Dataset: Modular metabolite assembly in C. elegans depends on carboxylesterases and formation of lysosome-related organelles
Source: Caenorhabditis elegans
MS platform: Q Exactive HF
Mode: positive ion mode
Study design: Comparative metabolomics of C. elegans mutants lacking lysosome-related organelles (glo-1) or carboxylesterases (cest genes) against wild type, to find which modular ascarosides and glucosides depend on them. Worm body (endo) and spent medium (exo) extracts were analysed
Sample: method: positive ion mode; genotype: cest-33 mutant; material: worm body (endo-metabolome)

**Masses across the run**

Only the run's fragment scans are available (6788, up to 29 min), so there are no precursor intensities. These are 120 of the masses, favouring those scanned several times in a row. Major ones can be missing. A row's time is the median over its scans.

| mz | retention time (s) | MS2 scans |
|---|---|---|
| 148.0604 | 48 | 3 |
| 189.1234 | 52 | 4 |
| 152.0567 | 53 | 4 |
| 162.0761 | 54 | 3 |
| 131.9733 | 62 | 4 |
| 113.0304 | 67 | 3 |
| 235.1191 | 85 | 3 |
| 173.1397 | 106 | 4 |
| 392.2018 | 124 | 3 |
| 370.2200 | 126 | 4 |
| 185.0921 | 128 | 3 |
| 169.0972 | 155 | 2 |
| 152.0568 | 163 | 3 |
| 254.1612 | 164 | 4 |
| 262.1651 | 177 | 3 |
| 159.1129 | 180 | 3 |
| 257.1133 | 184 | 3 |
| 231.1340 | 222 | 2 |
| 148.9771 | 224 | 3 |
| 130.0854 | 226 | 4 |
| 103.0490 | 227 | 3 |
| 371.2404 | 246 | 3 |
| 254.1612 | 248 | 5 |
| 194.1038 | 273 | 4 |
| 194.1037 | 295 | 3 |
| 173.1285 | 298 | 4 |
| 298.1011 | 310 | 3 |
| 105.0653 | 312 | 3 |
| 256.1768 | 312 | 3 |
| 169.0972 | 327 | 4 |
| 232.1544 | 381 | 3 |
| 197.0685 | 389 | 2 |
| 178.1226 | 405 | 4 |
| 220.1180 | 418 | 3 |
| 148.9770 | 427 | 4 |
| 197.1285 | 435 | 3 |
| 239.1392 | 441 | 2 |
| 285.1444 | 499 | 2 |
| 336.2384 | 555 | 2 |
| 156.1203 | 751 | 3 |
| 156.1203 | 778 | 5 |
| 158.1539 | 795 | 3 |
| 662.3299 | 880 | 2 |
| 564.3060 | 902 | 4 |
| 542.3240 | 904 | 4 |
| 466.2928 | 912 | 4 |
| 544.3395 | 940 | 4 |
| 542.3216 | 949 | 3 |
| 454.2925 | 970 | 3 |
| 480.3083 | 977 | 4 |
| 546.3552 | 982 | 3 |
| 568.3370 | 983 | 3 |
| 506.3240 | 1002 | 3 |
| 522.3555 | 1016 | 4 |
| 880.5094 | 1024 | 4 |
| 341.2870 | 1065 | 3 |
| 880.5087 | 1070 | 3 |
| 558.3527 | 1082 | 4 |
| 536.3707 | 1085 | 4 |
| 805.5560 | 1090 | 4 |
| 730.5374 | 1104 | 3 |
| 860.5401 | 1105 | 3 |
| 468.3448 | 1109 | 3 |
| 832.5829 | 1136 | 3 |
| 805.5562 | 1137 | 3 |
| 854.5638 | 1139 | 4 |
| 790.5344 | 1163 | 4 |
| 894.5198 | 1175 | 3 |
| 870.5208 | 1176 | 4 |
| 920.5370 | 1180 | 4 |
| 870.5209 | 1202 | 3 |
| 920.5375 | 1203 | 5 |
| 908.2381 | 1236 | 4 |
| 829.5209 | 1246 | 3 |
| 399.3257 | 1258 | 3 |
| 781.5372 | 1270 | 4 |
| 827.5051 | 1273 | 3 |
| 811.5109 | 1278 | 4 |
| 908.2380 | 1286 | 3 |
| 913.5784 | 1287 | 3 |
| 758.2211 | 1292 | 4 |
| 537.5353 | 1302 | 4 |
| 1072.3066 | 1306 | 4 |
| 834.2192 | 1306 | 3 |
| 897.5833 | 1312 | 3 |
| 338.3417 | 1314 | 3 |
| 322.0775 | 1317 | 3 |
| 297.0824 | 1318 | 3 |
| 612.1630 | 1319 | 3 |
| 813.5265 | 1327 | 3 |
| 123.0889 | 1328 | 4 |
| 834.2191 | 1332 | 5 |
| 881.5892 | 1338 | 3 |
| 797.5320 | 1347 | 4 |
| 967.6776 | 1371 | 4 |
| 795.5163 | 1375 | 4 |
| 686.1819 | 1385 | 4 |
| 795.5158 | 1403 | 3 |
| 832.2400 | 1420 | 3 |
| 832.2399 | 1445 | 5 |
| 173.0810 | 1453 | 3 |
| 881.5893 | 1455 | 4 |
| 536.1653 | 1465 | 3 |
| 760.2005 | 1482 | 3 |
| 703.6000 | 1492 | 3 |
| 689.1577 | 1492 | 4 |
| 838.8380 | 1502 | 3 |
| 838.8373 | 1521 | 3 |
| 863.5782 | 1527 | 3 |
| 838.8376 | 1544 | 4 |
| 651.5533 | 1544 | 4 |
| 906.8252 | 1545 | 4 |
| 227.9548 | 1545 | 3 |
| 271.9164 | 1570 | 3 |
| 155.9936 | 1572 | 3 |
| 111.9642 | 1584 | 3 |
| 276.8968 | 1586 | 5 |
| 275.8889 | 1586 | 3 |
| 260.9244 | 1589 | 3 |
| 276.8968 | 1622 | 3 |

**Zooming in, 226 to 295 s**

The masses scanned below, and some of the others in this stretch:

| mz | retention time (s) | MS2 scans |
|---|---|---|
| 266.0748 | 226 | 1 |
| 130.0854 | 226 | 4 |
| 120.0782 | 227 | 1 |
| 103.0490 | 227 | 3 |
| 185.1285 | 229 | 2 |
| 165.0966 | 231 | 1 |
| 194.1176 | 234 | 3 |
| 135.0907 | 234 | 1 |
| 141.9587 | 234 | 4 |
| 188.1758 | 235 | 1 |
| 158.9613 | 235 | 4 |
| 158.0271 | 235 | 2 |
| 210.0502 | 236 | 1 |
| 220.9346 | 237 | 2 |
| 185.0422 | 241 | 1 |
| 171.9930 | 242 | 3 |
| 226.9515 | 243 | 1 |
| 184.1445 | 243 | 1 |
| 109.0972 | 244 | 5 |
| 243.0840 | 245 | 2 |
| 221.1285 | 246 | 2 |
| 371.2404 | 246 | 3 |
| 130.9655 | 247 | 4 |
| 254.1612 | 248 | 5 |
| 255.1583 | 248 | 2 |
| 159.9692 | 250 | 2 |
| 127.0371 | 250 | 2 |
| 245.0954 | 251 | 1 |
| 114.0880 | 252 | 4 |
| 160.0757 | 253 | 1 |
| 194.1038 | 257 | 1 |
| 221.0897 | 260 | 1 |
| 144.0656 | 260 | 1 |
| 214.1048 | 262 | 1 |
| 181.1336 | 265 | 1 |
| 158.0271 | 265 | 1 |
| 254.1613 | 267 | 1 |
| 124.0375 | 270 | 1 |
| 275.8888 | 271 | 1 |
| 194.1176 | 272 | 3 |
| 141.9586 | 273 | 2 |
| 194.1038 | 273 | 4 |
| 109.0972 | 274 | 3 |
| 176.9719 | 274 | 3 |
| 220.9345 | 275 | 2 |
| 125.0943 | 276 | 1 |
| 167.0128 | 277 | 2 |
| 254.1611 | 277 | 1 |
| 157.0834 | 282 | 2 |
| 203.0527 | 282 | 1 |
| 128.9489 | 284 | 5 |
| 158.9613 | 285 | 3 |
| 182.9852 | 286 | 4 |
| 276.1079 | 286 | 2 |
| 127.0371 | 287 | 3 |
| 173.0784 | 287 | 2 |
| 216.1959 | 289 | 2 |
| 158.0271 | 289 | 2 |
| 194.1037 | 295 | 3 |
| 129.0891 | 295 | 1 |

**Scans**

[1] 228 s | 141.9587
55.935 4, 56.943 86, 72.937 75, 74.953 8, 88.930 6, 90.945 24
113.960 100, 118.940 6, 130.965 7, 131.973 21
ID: Reads as inorganic or metal-containing ion.

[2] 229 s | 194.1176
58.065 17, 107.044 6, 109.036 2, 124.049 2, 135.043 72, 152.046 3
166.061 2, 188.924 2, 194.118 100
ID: Tentatively (4-carboxyphenyl)methyl-trimethylazanium, C[N+](C)(C)Cc1ccc(C(=O)O)cc1 (C11H16NO2, [M]+).
Structure candidates for C11H16NO2 [M]+, most likely first:
(4-carboxyphenyl)methyl-trimethylazanium, C[N+](C)(C)Cc1ccc(C(=O)O)cc1 0.57
(3-carboxyphenyl)methyl-trimethylazanium, C[N+](C)(C)Cc1cccc(C(=O)O)c1 0.06
none of these 0.37
Annotated peaks:
194.118: C11H16NO2+ (precursor)
135.043: C8H7O2+ (loss of C3H9N)
58.065: C3H8N+

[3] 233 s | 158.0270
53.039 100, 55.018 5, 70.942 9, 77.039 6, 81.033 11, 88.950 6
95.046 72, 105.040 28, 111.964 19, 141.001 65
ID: Ion formula C6H8NO2S+; adduct and structure open.

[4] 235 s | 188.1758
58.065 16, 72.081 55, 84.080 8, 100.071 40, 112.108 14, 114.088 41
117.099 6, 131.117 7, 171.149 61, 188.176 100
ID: Best ion formula, uncertain: C9H22N3O+. This ion alone may not settle the call.

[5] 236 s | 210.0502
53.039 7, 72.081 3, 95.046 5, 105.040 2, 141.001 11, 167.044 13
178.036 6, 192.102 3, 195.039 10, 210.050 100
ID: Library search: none. No confident formula. Losses from the precursor: HNCO to 167.044.

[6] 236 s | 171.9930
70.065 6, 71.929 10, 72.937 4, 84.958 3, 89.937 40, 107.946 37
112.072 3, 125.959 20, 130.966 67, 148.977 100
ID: Reads as inorganic or metal-containing ion.

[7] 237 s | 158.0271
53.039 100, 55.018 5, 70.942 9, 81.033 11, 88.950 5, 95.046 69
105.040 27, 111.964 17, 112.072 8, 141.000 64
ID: Ion formula C6H8NO2S+; adduct and structure open. Likely class: Benzene and substituted derivatives.
Annotated peaks:
141.000: C6H5O2S+ (loss of NH3)
81.033: C5H5O+ (loss of CH3NOS)
55.018: C3H3O+
53.039: C4H5+

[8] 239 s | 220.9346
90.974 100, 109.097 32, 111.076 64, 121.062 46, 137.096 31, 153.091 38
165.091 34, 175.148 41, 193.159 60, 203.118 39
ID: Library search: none. No confident formula.

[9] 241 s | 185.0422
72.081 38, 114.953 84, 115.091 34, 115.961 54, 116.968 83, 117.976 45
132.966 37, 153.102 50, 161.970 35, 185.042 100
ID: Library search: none. No confident formula.

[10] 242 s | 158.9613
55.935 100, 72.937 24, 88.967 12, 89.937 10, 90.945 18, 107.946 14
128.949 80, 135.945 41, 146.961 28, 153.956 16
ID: Reads as salt cluster ion.

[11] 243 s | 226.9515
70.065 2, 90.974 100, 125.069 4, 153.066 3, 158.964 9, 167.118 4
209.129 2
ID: Reads as salt cluster ion.

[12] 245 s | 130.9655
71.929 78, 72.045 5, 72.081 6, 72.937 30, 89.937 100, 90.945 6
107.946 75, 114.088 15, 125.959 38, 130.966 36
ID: Reads as inorganic or metal-containing ion.

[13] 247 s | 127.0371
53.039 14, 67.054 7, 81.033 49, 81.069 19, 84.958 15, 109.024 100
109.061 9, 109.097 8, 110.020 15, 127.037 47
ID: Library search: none. No confident formula. Low-mass fragments fit 81.033 C5H5O+.

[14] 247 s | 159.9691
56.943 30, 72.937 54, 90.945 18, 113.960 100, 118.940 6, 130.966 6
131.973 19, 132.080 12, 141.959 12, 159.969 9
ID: Reads as inorganic or metal-containing ion.

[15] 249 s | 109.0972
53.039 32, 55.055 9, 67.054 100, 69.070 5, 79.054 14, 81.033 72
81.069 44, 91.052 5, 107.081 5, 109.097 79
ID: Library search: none. No confident formula.

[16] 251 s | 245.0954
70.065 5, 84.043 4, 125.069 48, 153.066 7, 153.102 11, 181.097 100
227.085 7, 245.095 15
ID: Ion formula C10H17N2O3S+; adduct and structure open. A better scan would help confirm this.

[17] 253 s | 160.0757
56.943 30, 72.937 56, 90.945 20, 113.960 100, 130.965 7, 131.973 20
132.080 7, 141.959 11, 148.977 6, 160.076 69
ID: Best ion formula, uncertain: C10H10NO+. The call may need more than this one scan. Some main peaks are unassigned, so the spectrum may be mixed.

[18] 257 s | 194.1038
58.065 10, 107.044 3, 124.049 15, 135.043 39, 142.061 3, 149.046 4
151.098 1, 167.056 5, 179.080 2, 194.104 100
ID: Best ion formula, uncertain: C8H12N5O+. The call may need more than this one scan.

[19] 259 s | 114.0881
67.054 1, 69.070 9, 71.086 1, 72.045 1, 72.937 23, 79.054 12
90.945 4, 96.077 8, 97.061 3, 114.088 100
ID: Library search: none. No confident formula. Losses from the precursor: NH3 to 97.061, H2O to 96.077.

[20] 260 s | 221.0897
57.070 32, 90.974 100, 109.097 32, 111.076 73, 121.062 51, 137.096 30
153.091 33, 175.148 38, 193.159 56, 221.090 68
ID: Best ion formula, uncertain: C9H14N2NaO3+. This ion alone may not settle the call.
Annotated peaks:
221.090: C9H14N2NaO3+ (precursor)
137.096: C9H13O+ (loss of HN2NaO2)
121.062: C6H10NaO+
111.076: C5H12NaO+
57.070: C4H9+

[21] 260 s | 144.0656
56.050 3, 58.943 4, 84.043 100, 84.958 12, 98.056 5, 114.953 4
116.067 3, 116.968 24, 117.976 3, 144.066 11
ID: Best ion formula, uncertain: C6H10NO3+. The call may need more than this one scan.
Structure candidates, most likely first:
Methyl L-pyroglutamate, COC(=O)C1CCC(O)=N1 as [M+H]+ 0.07
Glutamic acid gamma methyl ester, COC(=O)CCC(N)C(=O)O as [M+H-H2O]+ 0.04
none of these 0.89
Annotated peaks:
144.066: C6H10NO3+ (precursor)
84.043: C4H6NO+ (loss of C2H4O2)

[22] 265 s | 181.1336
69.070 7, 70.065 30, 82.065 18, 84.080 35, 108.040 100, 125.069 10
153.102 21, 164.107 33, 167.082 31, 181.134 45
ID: Best ion formula, uncertain: C10H17N2O+.

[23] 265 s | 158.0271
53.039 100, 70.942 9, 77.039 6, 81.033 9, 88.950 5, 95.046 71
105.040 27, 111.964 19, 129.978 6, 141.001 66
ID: Ion formula C6H8NO2S+; adduct and structure open. Likely class: Benzene and substituted derivatives.
Annotated peaks:
141.001: C6H5O2S+ (loss of NH3)
81.033: C5H5O+ (loss of CH3NOS)
77.039: C6H5+ (loss of H3NO2S)
53.039: C4H5+

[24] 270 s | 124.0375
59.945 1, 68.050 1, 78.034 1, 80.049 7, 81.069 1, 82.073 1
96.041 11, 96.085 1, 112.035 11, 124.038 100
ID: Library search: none. No confident formula. Losses from the precursor: CO to 96.041.

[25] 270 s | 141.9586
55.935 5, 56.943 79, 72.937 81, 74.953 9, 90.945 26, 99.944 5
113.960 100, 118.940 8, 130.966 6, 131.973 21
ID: Reads as inorganic or metal-containing ion.

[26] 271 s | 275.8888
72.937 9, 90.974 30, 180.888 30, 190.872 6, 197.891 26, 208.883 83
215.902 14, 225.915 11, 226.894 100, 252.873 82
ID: Reads as inorganic or metal-containing ion.

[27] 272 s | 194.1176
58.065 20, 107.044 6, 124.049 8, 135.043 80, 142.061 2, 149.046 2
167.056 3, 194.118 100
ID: Tentatively (4-carboxyphenyl)methyl-trimethylazanium, C[N+](C)(C)Cc1ccc(C(=O)O)cc1 (C11H16NO2, [M]+).
Structure candidates for C11H16NO2 [M]+, most likely first:
(4-carboxyphenyl)methyl-trimethylazanium, C[N+](C)(C)Cc1ccc(C(=O)O)cc1 0.57
(3-carboxyphenyl)methyl-trimethylazanium, C[N+](C)(C)Cc1cccc(C(=O)O)c1 0.06
none of these 0.37
Annotated peaks:
194.118: C11H16NO2+ (precursor)
135.043: C8H7O2+ (loss of C3H9N)
58.065: C3H8N+

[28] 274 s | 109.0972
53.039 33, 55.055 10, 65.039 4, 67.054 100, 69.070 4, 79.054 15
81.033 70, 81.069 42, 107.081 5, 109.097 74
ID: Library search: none. No confident formula.

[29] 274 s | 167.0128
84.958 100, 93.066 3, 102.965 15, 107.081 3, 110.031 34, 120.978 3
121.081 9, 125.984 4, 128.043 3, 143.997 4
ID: Reads as inorganic or metal-containing ion. A better scan would help confirm this.

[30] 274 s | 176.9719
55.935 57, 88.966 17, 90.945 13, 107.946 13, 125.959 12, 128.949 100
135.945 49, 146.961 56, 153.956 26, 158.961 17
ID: Reads as inorganic or metal-containing ion.

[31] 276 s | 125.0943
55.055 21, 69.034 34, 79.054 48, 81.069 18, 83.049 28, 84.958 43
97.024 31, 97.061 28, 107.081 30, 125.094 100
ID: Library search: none. No confident formula. Low-mass fragments fit 83.049 C5H7O+, 81.069 C6H9+.

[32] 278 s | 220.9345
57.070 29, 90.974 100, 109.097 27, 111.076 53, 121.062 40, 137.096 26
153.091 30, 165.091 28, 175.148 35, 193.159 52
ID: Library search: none. No confident formula.

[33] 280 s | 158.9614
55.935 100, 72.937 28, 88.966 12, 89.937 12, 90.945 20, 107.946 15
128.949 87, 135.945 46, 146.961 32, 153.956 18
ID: Reads as salt cluster ion.

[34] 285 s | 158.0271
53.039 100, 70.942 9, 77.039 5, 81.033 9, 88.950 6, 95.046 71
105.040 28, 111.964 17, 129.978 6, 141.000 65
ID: Ion formula C6H8NO2S+; adduct and structure open. Likely class: Benzene and substituted derivatives.
Annotated peaks:
141.000: C6H5O2S+ (loss of NH3)
81.033: C5H5O+ (loss of CH3NOS)
77.039: C6H5+ (loss of H3NO2S)
53.039: C4H5+

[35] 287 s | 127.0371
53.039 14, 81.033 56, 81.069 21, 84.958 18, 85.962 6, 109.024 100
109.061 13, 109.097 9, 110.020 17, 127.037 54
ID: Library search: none. No confident formula. Low-mass fragments fit 81.033 C5H5O+.

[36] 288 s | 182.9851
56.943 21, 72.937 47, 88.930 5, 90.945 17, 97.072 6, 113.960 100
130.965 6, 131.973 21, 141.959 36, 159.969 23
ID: Reads as inorganic or metal-containing ion.

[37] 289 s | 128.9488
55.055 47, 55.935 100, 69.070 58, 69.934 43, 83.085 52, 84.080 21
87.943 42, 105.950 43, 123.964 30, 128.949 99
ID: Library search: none. No confident formula.

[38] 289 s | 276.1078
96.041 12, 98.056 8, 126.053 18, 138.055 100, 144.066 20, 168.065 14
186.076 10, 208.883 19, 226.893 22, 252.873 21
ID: Best ion formula, uncertain: C11H18NO7+. This ion alone may not settle the call.
Annotated peaks:
144.066: C6H10NO3+
138.055: C7H8NO2+

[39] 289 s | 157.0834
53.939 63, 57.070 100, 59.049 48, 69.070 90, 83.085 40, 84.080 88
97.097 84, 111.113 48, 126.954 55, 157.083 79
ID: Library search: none. No confident formula. Low-mass fragments fit 83.085 C6H11+.

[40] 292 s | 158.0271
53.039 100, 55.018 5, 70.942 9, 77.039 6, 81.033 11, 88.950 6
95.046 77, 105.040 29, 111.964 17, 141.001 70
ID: Ion formula C6H8NO2S+; adduct and structure open. Likely class: Benzene and substituted derivatives.
Annotated peaks:
141.001: C6H5O2S+ (loss of NH3)
81.033: C5H5O+ (loss of CH3NOS)
77.039: C6H5+ (loss of H3NO2S)
55.018: C3H3O+
53.039: C4H5+

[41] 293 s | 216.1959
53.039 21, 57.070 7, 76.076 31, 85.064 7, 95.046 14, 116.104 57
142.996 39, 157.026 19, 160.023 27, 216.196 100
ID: C12H26NO2+; most likely C12H25NO2 as [M+H]+. No structure assigned.

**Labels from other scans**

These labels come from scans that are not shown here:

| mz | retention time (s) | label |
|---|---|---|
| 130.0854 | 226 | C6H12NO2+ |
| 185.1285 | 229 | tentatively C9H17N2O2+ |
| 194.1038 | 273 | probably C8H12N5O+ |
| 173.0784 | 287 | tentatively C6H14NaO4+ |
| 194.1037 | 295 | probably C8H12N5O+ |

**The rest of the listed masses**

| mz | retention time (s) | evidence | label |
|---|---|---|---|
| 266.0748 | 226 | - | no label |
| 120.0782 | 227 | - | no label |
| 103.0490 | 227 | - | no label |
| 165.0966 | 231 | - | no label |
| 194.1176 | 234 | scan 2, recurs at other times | tentatively (4-carboxyphenyl)methyl-trimethylazanium, C11H16NO2 [M]+, usually a lab contaminant (perhaps background, or a peak's tail) |
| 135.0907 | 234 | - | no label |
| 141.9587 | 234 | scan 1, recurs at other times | probably an inorganic or metal-containing ion (perhaps background, or a peak's tail) |
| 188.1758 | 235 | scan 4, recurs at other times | tentatively C9H22N3O+ (perhaps background, or a peak's tail) |
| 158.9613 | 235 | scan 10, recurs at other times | probably a salt cluster ion (perhaps background, or a peak's tail) |
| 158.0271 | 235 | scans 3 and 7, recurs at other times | probably C6H8NO2S+ (perhaps background, or a peak's tail) |
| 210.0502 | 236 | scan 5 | no label |
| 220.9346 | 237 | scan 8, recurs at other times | no label (perhaps background, or a peak's tail) |
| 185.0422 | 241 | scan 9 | no label |
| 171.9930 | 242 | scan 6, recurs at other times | probably an inorganic or metal-containing ion (perhaps background, or a peak's tail) |
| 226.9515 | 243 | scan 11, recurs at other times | probably a salt cluster ion (perhaps background, or a peak's tail) |
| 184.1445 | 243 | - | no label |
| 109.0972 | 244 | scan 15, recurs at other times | no label (perhaps background, or a peak's tail) |
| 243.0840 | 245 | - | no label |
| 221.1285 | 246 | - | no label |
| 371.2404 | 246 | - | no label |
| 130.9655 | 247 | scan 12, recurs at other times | probably an inorganic or metal-containing ion (perhaps background, or a peak's tail) |
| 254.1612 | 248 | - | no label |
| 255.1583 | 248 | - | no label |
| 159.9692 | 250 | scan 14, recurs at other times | probably an inorganic or metal-containing ion (perhaps background, or a peak's tail) |
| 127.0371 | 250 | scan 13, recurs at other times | no label (perhaps background, or a peak's tail) |
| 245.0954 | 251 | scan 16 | probably C10H17N2O3S+ |
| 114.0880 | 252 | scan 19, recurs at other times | no label (perhaps background, or a peak's tail) |
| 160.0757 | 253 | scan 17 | tentatively C10H10NO+ (the spectrum may be mixed) |
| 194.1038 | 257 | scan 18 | tentatively C8H12N5O+ |
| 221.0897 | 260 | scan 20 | tentatively C9H14N2NaO3+ |
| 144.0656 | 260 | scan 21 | tentatively C6H10NO3+ |
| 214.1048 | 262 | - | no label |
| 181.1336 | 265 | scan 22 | tentatively C10H17N2O+ |
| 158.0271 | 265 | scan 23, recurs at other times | C6H8NO2S+ (perhaps background, or a peak's tail) |
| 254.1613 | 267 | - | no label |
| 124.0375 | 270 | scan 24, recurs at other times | no label (perhaps background, or a peak's tail) |
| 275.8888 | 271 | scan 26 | probably an inorganic or metal-containing ion |
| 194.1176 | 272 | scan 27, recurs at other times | tentatively (4-carboxyphenyl)methyl-trimethylazanium, C11H16NO2 [M]+, usually a lab contaminant (perhaps background, or a peak's tail) |
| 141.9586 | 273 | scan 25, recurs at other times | probably an inorganic or metal-containing ion (perhaps background, or a peak's tail) |
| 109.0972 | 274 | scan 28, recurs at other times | no label (perhaps background, or a peak's tail) |
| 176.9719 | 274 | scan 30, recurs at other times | probably an inorganic or metal-containing ion (perhaps background, or a peak's tail) |
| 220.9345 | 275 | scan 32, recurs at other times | no label (perhaps background, or a peak's tail) |
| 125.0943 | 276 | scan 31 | no label |
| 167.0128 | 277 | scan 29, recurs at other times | probably an inorganic or metal-containing ion (perhaps background, or a peak's tail) |
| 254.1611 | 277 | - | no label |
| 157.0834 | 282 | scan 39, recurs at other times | no label (perhaps background, or a peak's tail) |
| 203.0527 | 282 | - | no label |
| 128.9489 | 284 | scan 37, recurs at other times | no label (perhaps background, or a peak's tail) |
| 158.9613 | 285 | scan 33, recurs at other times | probably a salt cluster ion (perhaps background, or a peak's tail) |
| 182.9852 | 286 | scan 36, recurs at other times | probably an inorganic or metal-containing ion (perhaps background, or a peak's tail) |
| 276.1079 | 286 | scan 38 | tentatively C11H18NO7+ |
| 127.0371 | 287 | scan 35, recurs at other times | no label (perhaps background, or a peak's tail) |
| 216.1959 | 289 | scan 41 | probably C12H25NO2 [M+H]+ |
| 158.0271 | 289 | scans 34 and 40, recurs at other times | C6H8NO2S+ (perhaps background, or a peak's tail) |
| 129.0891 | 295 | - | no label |